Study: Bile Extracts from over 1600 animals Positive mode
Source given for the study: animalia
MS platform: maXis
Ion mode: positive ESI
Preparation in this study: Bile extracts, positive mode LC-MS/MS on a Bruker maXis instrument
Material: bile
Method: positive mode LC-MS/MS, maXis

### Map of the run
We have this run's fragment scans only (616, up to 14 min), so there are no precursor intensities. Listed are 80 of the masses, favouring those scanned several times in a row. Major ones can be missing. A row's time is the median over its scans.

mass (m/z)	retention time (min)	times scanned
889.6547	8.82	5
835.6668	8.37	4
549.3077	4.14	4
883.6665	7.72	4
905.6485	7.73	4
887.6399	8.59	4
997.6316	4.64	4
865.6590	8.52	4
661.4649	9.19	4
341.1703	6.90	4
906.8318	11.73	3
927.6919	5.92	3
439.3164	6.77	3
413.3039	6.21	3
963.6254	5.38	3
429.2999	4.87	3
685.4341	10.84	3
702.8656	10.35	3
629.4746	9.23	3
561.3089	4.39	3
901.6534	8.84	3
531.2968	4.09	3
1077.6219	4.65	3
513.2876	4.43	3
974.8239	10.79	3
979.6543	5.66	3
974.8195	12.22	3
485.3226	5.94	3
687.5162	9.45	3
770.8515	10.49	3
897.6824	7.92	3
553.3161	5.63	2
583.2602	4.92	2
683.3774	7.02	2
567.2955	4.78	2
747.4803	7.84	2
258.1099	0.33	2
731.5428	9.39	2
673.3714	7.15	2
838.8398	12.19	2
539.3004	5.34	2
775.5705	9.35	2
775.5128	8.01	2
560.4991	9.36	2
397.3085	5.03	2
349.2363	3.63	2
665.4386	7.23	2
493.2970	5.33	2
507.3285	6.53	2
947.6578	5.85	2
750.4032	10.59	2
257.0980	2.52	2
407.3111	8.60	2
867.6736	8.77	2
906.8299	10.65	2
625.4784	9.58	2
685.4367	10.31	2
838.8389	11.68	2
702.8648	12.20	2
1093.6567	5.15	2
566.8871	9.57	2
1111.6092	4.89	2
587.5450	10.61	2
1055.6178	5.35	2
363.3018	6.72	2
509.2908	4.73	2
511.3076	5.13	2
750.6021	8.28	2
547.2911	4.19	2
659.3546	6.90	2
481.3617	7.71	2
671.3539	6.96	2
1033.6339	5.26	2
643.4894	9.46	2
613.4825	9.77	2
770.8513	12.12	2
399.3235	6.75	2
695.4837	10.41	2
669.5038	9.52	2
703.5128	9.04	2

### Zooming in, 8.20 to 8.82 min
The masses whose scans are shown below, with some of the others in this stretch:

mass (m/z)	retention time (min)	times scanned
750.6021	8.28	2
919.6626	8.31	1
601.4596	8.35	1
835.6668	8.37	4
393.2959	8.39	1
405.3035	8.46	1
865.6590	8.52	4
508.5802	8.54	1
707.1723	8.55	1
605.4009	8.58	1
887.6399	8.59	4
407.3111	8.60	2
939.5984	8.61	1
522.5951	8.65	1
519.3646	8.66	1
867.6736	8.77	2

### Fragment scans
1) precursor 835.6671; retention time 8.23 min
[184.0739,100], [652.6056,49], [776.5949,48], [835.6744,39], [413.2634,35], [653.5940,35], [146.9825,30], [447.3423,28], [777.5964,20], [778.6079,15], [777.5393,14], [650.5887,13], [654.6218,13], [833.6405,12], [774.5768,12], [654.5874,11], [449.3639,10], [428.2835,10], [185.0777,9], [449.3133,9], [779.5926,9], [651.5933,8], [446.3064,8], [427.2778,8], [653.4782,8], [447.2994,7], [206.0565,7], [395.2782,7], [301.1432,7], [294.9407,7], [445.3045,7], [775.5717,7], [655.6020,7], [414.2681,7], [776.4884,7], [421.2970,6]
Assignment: Likely the lipid SM 44:4;O3 (C49H93N2O7P, [M+H-H2O]+). Estimated probability 0.74.
Annotated peaks: m/z 835.6744 precursor | m/z 778.6079 C46H85NO6P+ (C3H7N lost) | m/z 776.5949 C46H83NO6P+ (C3H9N lost) | m/z 206.0565 C7H13NO4P+ | m/z 146.9825 C4H4O4P+

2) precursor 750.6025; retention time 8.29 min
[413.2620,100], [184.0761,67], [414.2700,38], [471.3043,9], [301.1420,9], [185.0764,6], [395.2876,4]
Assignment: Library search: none. Candidate ion formulas, none certain: C41H85NO8P+ 0.37.

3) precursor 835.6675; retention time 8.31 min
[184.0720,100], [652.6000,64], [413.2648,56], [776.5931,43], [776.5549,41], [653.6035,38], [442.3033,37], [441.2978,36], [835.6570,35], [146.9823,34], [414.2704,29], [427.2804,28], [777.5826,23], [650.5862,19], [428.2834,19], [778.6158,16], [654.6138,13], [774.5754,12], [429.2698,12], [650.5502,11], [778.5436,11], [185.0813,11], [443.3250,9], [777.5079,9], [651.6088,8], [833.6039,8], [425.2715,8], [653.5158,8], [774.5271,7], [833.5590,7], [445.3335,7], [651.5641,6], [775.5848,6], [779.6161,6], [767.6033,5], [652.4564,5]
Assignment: Likely the lipid SM 44:4;O3 (C49H93N2O7P, [M+H-H2O]+). Estimated probability 0.74.
Annotated peaks: m/z 778.6158 C46H85NO6P+ (C3H7N lost) | m/z 777.5826 C45H82N2O6P+ (C4H10 lost) | m/z 776.5931 C46H83NO6P+ (C3H9N lost) | m/z 767.6033 C44H84N2O6P+ (C5H8 lost) | m/z 652.6000 C44H78NO2+ (C5H14NO4P lost) | m/z 651.6088 C45H79O2+ (C4H13N2O4P lost) | m/z 650.5502 C36H77NO6P+ (C13H15N lost) | m/z 184.0720 C5H15NO4P+

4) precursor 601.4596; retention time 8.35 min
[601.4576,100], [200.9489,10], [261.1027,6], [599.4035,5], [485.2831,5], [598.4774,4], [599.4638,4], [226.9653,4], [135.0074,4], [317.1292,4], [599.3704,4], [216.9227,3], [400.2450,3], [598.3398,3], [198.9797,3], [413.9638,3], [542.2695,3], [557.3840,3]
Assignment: Composition C36H66KO4+; not identified further. Another ion of the same compound would help confirm this.

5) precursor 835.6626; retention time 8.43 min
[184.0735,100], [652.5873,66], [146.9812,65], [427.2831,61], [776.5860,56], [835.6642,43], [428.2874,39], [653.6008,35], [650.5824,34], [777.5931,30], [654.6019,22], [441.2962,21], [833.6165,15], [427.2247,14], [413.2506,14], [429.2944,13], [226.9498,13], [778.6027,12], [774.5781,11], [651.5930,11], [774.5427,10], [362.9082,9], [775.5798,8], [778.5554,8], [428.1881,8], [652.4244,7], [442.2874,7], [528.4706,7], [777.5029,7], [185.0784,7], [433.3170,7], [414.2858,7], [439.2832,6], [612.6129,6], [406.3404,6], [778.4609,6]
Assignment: Tentatively the lipid SM 44:4;O3 (C49H93N2O7P, [M+H-H2O]+).

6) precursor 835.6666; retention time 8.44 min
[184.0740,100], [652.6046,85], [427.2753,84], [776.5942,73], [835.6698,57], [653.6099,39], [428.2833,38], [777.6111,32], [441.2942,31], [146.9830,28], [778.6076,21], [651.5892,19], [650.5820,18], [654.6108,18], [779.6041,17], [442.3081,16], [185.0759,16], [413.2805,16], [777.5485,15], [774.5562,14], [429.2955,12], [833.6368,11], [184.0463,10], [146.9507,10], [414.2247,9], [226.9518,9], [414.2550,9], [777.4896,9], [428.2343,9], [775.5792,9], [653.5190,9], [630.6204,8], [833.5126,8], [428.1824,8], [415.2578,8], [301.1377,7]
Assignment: Tentatively the lipid SM 44:4;O3 (C49H93N2O7P, [M+H-H2O]+). Estimated probability 0.62.
Annotated peaks: m/z 835.6698 precursor | m/z 779.6041 C45H84N2O6P+ (C4H8 lost) | m/z 778.6076 C46H85NO6P+ (C3H7N lost) | m/z 777.6111 C47H86O6P+ (C2H6N2 lost) | m/z 776.5942 C46H83NO6P+ (C3H9N lost) | m/z 652.6046 C44H78NO2+ (C5H14NO4P lost) | m/z 630.6204 C42H80NO2+ | m/z 146.9830 C4H4O4P+

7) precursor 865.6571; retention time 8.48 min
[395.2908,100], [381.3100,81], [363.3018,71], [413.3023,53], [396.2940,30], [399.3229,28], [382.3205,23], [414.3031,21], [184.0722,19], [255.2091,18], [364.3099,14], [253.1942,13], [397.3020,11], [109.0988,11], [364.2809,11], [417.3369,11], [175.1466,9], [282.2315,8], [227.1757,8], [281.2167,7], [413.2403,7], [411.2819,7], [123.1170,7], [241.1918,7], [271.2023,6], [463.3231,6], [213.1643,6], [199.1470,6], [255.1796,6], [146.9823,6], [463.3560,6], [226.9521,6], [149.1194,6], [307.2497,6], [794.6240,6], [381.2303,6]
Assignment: Ion formula probably C54H89O8+. Another ion of the same compound would help confirm this. Estimated probability 0.68.
Annotated peaks: m/z 463.3560 C32H47O2+ | m/z 417.3369 C27H45O3+ | m/z 413.3023 C27H41O3+ | m/z 399.3229 C27H43O2+ | m/z 395.2908 C27H39O2+ | m/z 381.2303 C21H33O6+ | m/z 363.3018 C27H39+ | m/z 307.2497 C16H35O5+ | m/z 255.2091 C19H27+ | m/z 253.1942 C19H25+ | m/z 213.1643 C16H21+ | m/z 199.1470 C15H19+ | m/z 175.1466 C13H19+ | m/z 123.1170 C9H15+

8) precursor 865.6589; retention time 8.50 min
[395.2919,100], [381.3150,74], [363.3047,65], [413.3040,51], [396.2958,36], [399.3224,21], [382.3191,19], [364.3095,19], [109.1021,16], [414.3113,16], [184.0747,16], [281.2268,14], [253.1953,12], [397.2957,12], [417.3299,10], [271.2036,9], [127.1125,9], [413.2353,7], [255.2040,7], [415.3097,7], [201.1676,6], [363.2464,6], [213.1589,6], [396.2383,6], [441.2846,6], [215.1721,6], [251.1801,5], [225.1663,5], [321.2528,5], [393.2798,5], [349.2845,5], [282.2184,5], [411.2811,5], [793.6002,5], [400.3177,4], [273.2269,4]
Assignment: Ion formula probably C54H89O8+. Another ion of the same compound would help confirm this. Estimated probability 0.55.
Annotated peaks: m/z 793.6002 C50H81O7+ (C4H8O lost) | m/z 441.2846 C24H41O7+ | m/z 413.3040 C27H41O3+ | m/z 413.2353 C25H33O5+ | m/z 399.3224 C27H43O2+ | m/z 395.2919 C27H39O2+ | m/z 393.2798 C27H37O2+ | m/z 381.3150 C27H41O+ | m/z 363.3047 C27H39+ | m/z 281.2268 C21H29+ | m/z 271.2036 C19H27O+ | m/z 253.1953 C19H25+ | m/z 251.1801 C19H23+ | m/z 127.1125 C8H15O+ | m/z 109.1021 C8H13+

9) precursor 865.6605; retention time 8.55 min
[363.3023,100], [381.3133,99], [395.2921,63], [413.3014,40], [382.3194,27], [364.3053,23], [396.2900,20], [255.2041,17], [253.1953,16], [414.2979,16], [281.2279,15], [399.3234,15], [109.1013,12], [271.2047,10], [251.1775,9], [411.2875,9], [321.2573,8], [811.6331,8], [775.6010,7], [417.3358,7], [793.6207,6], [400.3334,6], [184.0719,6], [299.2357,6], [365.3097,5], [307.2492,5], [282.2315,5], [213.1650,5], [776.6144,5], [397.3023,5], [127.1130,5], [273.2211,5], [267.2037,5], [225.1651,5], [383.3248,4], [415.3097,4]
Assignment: Ion formula probably C54H89O8+. Another ion of the same compound would help confirm this. Estimated probability 0.53.
Annotated peaks: m/z 417.3358 C27H45O3+ | m/z 413.3014 C27H41O3+ | m/z 411.2875 C27H39O3+ | m/z 399.3234 C27H43O2+ | m/z 395.2921 C27H39O2+ | m/z 381.3133 C27H41O+ | m/z 363.3023 C27H39+ | m/z 321.2573 C24H33+ | m/z 307.2492 C16H35O5+ | m/z 299.2357 C21H31O+ | m/z 281.2279 C21H29+ | m/z 273.2211 C19H29O+ | m/z 271.2047 C19H27O+ | m/z 253.1953 C19H25+ | m/z 251.1775 C19H23+ | m/z 225.1651 C17H21+ | m/z 213.1650 C16H21+ | m/z 127.1130 C8H15O+ | m/z 109.1013 C8H13+

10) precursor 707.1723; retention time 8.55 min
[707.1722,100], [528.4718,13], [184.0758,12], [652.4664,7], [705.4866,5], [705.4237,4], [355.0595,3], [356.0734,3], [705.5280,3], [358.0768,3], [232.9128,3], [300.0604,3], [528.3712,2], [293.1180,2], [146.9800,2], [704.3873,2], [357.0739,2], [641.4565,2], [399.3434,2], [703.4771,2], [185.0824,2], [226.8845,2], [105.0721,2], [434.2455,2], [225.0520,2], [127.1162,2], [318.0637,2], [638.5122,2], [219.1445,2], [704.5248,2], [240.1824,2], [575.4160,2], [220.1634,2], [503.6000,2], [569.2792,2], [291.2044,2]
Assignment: Likely siloxane background ion. A better scan would help confirm this. Estimated probability 0.93.

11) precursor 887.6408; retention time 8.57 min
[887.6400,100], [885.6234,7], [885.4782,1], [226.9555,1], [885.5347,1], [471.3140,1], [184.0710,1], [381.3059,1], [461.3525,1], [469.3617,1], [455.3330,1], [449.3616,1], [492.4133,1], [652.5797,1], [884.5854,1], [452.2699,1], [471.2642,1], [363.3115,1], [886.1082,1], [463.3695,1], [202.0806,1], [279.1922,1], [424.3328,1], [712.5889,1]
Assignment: Ion formula probably C54H88NaO8+. Another ion of the same compound would help confirm this.

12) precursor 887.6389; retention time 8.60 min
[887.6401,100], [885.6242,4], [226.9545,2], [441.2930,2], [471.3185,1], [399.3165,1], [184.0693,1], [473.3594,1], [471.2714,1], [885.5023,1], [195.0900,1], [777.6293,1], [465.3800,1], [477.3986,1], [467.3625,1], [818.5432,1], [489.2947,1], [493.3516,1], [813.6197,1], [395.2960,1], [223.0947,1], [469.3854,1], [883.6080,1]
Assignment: Ion formula probably C54H88NaO8+. Another ion of the same compound would help confirm this.

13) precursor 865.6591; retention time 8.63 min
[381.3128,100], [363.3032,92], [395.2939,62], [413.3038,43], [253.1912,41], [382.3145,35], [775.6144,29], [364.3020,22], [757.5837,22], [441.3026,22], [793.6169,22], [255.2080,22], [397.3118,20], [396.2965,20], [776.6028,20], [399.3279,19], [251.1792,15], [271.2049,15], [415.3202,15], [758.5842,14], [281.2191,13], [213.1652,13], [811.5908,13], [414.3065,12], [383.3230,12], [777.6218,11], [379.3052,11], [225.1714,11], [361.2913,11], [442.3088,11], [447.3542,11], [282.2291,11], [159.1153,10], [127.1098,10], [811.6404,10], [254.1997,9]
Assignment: Ion formula probably C54H89O8+. Another ion of the same compound would help confirm this. Estimated probability 0.61.
Annotated peaks: m/z 811.6404 C51H87O7+ (C3H2O lost) | m/z 793.6169 C54H81O4+ | m/z 775.6144 C47H83O8+ (C7H6 lost) | m/z 441.3026 C28H41O4+ | m/z 415.3202 C27H43O3+ | m/z 413.3038 C27H41O3+ | m/z 399.3279 C27H43O2+ | m/z 397.3118 C27H41O2+ | m/z 395.2939 C27H39O2+ | m/z 381.3128 C27H41O+ | m/z 379.3052 C20H43O6+ | m/z 363.3032 C27H39+ | m/z 271.2049 C19H27O+ | m/z 255.2080 C19H27+ | m/z 251.1792 C19H23+ | m/z 213.1652 C16H21+ | m/z 159.1153 C12H15+

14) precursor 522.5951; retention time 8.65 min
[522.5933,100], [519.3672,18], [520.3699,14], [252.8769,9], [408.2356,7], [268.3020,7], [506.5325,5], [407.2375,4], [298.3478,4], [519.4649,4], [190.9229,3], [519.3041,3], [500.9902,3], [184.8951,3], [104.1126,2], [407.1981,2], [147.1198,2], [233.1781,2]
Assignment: Ion formula probably C36H76N+. A better scan would help confirm this.

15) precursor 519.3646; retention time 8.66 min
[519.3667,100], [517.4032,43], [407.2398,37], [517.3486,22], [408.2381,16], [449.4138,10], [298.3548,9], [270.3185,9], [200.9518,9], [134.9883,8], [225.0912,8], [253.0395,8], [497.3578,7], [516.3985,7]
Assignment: Ion formula probably C29H52NaO6+. A better scan would help confirm this.

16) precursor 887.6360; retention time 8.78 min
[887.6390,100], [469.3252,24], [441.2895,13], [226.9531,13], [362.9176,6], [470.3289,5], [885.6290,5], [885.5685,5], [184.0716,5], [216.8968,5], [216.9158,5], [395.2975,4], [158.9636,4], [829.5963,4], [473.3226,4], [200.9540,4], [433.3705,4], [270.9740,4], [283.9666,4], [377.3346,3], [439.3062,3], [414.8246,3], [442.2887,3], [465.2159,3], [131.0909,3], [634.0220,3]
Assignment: Ion formula probably C54H88NaO8+. Another ion of the same compound would help confirm this.

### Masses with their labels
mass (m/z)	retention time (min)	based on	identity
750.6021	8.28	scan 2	unlabelled
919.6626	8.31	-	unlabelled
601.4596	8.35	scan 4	probably C36H66KO4+
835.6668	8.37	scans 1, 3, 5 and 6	likely SM 44:4;O3, C49H93N2O7P [M+H-H2O]+
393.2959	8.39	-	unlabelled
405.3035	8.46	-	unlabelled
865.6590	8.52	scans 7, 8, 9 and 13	tentatively C54H89O8+
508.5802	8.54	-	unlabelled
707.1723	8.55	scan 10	probably a siloxane background ion
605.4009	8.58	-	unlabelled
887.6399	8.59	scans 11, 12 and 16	tentatively C54H88NaO8+
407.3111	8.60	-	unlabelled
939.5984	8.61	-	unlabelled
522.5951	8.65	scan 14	tentatively C36H76N+
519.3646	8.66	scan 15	tentatively C29H52NaO6+
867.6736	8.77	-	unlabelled